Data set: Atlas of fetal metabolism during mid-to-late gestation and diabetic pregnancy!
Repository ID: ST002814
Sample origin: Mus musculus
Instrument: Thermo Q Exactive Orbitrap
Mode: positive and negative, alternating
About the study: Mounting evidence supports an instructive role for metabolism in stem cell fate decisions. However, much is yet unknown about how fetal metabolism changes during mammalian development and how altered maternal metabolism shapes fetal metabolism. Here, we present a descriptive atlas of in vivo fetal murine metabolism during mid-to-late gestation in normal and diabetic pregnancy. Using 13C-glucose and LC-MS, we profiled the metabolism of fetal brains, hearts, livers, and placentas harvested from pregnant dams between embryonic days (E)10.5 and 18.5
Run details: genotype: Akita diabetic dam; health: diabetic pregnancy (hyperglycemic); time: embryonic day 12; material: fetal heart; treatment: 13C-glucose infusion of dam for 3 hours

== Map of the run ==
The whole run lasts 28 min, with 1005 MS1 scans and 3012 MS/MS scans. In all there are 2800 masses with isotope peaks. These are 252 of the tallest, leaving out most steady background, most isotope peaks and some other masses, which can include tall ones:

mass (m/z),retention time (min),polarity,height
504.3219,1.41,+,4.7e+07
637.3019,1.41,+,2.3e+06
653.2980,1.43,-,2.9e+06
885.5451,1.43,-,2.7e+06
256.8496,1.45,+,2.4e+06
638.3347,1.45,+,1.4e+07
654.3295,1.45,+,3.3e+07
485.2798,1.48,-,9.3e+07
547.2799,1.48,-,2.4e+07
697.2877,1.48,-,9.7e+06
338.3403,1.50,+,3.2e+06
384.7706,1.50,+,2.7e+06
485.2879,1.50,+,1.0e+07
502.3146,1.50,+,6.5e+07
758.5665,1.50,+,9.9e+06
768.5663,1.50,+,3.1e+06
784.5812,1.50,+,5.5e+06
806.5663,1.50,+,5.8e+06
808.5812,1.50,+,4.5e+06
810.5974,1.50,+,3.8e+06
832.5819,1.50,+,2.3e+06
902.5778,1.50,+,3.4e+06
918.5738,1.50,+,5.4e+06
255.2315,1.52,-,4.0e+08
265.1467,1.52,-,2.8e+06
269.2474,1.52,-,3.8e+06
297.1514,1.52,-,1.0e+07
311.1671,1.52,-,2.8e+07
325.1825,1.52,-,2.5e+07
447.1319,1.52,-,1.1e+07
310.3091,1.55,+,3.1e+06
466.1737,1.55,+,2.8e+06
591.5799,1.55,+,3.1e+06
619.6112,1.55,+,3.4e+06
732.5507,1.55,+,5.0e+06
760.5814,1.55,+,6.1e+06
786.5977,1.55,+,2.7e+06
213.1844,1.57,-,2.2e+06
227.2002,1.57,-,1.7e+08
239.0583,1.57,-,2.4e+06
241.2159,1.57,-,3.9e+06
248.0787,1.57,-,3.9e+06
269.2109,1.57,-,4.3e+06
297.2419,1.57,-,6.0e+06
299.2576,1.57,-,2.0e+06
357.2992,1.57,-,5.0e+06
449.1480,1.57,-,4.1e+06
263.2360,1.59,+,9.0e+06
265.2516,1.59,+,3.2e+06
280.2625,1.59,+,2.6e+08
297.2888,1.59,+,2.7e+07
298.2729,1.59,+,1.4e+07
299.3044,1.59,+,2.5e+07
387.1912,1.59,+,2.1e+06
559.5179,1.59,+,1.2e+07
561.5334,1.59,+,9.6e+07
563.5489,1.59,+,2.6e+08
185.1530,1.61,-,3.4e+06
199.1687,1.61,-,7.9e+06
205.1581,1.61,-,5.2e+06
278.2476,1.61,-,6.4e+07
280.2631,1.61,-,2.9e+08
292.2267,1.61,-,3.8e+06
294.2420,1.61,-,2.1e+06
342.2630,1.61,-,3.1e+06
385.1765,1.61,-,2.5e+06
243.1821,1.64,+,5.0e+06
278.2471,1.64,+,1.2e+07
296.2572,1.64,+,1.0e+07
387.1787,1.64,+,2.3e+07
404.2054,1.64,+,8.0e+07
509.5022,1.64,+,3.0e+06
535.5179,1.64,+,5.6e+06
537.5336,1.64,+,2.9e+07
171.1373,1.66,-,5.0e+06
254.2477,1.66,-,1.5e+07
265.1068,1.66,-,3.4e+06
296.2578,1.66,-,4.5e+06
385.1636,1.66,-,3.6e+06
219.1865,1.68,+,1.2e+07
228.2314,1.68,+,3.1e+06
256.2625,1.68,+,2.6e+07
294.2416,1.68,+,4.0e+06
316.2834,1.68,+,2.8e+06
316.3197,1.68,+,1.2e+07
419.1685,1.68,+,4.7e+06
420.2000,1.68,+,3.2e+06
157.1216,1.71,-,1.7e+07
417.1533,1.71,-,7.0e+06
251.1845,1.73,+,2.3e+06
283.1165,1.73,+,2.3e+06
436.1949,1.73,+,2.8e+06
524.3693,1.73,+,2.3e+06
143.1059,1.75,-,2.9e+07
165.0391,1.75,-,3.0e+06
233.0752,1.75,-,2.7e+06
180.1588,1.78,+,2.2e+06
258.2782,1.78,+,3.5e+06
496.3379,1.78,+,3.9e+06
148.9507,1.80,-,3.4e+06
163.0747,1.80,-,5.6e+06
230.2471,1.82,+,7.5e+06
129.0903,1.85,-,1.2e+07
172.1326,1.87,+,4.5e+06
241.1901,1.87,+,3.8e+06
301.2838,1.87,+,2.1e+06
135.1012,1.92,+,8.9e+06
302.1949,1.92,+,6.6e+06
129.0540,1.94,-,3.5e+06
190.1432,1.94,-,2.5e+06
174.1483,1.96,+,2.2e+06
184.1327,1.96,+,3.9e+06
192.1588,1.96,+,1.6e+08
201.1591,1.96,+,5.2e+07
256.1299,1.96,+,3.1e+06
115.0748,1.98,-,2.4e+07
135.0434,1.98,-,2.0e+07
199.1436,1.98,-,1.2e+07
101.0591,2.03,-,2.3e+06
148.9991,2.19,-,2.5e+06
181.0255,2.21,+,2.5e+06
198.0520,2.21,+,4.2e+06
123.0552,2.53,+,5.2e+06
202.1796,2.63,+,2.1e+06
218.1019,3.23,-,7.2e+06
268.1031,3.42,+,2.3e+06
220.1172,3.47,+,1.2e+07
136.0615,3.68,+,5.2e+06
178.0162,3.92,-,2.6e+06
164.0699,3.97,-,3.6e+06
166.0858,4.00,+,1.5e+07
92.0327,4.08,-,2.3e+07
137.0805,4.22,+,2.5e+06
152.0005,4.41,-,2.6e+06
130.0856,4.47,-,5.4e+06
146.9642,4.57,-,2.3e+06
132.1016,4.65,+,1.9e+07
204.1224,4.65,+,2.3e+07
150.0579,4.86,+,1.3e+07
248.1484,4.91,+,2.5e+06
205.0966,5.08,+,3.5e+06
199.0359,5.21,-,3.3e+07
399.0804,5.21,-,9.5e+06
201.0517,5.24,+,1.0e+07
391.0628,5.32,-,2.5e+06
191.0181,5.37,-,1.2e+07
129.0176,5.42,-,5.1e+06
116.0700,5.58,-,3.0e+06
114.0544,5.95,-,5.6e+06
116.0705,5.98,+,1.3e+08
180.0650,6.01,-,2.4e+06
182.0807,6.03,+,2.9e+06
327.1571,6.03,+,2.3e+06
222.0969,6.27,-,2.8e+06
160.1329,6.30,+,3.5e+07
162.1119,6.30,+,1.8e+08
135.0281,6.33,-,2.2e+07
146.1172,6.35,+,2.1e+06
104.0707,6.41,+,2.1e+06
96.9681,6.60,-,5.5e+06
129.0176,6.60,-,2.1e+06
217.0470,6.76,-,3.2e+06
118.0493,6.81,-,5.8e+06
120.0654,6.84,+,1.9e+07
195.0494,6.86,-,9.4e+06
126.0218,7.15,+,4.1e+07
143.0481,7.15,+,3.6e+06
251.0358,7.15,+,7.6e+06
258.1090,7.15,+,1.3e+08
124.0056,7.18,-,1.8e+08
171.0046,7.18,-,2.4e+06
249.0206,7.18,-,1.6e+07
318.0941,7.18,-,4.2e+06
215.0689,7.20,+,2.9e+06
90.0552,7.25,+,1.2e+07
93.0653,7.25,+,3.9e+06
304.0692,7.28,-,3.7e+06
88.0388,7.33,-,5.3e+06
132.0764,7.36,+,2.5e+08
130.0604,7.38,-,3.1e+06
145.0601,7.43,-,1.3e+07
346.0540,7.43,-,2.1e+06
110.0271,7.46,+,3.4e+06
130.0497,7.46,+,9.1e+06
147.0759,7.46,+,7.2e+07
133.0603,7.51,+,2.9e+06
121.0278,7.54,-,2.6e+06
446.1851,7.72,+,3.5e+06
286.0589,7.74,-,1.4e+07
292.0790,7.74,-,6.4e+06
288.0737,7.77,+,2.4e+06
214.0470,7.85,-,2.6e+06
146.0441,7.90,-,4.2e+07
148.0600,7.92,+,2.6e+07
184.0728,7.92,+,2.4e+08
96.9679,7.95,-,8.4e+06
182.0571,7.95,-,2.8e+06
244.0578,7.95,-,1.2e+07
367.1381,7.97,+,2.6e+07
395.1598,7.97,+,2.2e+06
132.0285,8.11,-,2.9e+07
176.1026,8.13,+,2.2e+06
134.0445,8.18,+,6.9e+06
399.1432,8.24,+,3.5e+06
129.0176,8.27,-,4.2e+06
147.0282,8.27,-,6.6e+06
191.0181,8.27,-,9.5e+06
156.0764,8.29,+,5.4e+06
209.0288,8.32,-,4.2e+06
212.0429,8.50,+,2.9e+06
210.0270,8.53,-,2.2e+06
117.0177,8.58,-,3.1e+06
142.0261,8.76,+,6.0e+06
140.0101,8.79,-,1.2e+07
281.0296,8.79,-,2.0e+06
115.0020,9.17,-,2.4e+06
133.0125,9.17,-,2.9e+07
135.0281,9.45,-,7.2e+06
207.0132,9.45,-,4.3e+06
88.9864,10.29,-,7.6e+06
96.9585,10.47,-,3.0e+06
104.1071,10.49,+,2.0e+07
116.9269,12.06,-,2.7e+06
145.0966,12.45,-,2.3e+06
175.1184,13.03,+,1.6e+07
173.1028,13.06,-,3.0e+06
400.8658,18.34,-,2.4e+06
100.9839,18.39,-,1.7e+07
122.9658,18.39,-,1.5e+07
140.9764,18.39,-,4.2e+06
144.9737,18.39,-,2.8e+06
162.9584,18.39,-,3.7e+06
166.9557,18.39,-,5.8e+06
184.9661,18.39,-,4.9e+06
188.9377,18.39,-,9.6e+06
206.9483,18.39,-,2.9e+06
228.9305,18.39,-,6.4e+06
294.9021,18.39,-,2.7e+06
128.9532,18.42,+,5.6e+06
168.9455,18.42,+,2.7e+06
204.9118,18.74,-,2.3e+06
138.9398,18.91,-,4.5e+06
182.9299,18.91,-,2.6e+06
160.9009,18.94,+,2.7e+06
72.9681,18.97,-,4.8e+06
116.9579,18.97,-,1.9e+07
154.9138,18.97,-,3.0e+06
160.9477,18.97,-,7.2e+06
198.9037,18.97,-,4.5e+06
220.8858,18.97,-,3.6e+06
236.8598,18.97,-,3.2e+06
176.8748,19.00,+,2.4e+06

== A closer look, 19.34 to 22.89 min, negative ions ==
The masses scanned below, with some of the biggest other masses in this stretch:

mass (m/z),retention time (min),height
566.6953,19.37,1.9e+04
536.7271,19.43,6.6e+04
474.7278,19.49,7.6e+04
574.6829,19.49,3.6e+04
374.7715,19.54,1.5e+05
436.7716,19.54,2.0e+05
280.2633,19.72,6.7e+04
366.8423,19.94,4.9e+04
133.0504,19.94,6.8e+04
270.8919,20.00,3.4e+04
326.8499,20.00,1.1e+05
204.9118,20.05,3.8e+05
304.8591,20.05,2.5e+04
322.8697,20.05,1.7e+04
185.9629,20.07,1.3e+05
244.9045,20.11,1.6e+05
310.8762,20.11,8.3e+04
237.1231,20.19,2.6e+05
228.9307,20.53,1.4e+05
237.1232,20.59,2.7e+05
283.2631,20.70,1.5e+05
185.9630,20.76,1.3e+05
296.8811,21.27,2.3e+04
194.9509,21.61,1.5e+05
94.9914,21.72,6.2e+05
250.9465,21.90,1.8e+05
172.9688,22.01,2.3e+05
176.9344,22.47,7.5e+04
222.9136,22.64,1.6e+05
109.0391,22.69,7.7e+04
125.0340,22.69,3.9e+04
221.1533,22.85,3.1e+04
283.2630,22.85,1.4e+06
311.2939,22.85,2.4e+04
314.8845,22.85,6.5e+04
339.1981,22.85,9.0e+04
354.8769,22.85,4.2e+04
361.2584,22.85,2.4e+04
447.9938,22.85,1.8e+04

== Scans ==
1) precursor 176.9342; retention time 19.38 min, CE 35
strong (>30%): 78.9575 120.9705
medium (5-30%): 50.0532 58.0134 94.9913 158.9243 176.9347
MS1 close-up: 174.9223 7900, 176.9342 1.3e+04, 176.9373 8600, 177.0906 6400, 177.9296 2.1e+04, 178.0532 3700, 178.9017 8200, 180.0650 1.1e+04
Likely inorganic or metal-containing ion. Estimated probability 0.80. The spectrum may be mixed.

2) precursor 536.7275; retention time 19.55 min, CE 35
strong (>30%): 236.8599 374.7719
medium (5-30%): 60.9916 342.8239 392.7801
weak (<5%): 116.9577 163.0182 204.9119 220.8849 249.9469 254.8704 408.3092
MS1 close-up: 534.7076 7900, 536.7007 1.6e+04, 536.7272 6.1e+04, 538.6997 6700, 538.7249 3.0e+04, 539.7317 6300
Likely inorganic or metal-containing ion. Estimated probability 0.80.

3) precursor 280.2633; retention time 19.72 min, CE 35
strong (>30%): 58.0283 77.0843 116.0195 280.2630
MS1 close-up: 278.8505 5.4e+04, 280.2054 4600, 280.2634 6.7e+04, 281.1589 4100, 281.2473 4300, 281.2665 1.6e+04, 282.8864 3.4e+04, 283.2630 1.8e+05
Ion formula probably C18H34NO-.

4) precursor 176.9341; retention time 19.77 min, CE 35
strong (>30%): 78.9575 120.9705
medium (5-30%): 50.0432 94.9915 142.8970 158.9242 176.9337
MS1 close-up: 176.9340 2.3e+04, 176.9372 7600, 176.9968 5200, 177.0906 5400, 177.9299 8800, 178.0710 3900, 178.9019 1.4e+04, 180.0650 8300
Likely inorganic or metal-containing ion. Estimated probability 0.80.

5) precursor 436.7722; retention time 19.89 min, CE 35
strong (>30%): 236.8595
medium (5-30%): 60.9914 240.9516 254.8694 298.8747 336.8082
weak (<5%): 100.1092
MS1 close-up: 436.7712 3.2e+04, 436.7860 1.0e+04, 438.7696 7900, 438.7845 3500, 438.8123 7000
Likely inorganic or metal-containing ion. A better scan would help confirm this. Estimated probability 0.78.

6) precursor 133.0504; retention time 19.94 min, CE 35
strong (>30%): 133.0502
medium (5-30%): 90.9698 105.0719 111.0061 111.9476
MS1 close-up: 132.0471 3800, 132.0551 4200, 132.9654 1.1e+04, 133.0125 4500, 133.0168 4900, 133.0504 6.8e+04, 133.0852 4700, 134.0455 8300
Ion formula probably C5H9O4-.

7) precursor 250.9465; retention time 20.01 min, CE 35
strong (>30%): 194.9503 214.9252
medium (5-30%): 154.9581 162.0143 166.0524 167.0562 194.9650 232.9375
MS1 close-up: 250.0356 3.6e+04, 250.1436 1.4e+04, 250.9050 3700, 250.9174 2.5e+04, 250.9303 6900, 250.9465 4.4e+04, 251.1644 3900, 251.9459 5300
Likely inorganic or metal-containing ion. Estimated probability 0.80.

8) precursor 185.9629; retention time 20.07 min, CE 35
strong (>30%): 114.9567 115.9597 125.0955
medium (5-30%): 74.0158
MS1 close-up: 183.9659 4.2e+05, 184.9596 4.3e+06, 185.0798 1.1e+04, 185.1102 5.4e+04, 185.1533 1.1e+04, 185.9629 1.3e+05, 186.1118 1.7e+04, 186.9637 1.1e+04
Likely inorganic or metal-containing ion. A better scan would help confirm this. Estimated probability 0.78.

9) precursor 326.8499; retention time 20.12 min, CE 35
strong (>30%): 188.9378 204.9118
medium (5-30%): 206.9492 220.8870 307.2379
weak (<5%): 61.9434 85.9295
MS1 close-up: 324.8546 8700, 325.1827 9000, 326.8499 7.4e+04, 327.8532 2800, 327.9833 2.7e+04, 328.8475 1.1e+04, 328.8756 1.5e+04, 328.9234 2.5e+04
Likely inorganic or metal-containing ion. Estimated probability 0.80.

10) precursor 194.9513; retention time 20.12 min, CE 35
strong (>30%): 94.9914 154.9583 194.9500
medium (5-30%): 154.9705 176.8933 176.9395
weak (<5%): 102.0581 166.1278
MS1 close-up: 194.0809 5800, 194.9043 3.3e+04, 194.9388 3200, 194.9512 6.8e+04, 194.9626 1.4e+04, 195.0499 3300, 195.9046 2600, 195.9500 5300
Likely inorganic or metal-containing ion. Estimated probability 0.80.

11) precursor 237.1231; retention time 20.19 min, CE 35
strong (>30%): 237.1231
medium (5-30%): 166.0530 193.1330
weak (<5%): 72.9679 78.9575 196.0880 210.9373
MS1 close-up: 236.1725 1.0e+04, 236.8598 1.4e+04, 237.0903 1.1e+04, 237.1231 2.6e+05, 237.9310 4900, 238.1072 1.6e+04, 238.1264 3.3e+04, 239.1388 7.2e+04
Ion formula probably C12H17N2O3-. A better scan would help confirm this.

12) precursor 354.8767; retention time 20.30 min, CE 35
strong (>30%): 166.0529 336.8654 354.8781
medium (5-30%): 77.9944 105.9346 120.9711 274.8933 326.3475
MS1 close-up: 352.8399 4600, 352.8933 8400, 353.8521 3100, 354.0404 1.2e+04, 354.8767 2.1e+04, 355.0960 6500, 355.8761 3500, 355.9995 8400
Likely inorganic or metal-containing ion. A better scan would help confirm this. Estimated probability 0.78.

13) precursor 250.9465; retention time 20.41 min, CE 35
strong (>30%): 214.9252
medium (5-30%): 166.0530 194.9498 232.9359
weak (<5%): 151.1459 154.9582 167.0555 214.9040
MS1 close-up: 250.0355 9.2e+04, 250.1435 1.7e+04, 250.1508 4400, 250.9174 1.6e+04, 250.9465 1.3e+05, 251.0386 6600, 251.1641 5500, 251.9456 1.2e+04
Likely inorganic or metal-containing ion. Estimated probability 0.80.

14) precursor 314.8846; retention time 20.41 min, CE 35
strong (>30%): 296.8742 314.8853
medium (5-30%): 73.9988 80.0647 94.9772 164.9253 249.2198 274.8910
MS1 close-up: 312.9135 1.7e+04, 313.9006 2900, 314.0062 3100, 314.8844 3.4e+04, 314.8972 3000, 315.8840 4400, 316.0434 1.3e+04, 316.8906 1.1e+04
Likely inorganic or metal-containing ion. Estimated probability 0.65.

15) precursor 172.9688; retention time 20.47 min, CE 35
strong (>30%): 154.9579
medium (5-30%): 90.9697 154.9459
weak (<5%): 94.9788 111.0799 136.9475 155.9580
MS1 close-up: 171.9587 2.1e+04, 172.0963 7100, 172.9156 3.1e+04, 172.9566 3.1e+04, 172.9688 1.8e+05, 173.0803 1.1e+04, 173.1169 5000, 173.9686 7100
Likely inorganic or metal-containing ion. Estimated probability 0.80.

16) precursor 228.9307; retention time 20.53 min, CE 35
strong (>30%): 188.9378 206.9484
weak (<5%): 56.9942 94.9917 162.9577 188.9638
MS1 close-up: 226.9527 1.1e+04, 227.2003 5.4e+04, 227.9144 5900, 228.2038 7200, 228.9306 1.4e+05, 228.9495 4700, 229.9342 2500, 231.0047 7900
Likely inorganic or metal-containing ion. Estimated probability 0.80.

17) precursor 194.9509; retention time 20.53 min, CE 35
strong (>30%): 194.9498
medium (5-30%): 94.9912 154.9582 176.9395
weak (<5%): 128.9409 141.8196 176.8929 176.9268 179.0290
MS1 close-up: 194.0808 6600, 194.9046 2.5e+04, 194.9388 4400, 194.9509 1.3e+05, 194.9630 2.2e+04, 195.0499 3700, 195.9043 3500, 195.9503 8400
Likely inorganic or metal-containing ion. Estimated probability 0.80.

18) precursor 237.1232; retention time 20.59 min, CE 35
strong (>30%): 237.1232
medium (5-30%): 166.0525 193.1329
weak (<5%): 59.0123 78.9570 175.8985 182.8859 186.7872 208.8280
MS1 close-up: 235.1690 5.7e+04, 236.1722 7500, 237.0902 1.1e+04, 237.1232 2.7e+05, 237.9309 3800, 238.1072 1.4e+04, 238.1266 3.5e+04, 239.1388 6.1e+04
Ion formula probably C12H17N2O3-. A better scan would help confirm this.

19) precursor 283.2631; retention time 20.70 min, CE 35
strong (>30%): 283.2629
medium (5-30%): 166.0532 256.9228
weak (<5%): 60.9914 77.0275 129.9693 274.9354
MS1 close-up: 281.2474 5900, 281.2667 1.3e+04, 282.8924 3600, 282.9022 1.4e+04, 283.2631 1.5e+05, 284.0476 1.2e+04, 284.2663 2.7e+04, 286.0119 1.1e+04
Ion formula probably C18H35O2-.

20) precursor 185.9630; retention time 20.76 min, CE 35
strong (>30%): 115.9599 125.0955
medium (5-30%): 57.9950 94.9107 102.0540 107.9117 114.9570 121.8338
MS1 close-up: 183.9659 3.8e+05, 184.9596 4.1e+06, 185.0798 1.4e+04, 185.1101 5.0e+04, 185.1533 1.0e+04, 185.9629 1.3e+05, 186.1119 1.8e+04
Likely inorganic or metal-containing ion. A better scan would help confirm this. Estimated probability 0.78.

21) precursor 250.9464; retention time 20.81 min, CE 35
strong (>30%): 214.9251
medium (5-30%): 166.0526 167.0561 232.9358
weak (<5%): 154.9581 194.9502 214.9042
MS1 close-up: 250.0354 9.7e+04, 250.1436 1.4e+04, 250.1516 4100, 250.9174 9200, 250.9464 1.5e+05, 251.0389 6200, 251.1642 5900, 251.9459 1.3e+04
Likely inorganic or metal-containing ion. Estimated probability 0.80.

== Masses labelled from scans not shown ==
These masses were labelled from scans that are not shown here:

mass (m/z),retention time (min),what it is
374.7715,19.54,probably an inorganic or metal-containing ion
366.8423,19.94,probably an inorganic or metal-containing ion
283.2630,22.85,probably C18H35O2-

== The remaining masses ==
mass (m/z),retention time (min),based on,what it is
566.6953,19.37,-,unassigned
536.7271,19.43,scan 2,probably an inorganic or metal-containing ion
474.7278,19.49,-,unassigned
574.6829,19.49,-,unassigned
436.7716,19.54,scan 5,probably an inorganic or metal-containing ion
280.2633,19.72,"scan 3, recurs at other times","tentatively C18H34NO- (perhaps background, or a peak's tail)"
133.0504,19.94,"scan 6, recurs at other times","tentatively C5H9O4- (perhaps background, or a peak's tail)"
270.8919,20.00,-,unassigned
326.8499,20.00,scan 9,probably an inorganic or metal-containing ion
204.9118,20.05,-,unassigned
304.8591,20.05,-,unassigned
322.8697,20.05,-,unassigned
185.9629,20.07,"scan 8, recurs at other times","probably an inorganic or metal-containing ion (perhaps background, or a peak's tail)"
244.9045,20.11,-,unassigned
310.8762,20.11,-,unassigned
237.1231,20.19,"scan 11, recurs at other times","tentatively C12H17N2O3- (perhaps background, or a peak's tail)"
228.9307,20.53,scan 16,probably an inorganic or metal-containing ion
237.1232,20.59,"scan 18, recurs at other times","tentatively C12H17N2O3- (perhaps background, or a peak's tail)"
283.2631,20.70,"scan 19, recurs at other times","tentatively C18H35O2- (perhaps background, or a peak's tail)"
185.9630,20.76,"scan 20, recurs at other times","probably an inorganic or metal-containing ion (perhaps background, or a peak's tail)"
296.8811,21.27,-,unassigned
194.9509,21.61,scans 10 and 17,probably an inorganic or metal-containing ion
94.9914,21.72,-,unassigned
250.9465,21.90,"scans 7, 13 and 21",probably an inorganic or metal-containing ion
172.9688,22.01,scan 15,probably an inorganic or metal-containing ion
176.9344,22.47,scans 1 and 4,probably an inorganic or metal-containing ion
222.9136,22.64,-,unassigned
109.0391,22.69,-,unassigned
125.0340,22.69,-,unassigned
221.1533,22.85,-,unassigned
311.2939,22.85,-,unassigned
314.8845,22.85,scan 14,probably an inorganic or metal-containing ion
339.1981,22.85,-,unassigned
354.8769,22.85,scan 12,probably an inorganic or metal-containing ion
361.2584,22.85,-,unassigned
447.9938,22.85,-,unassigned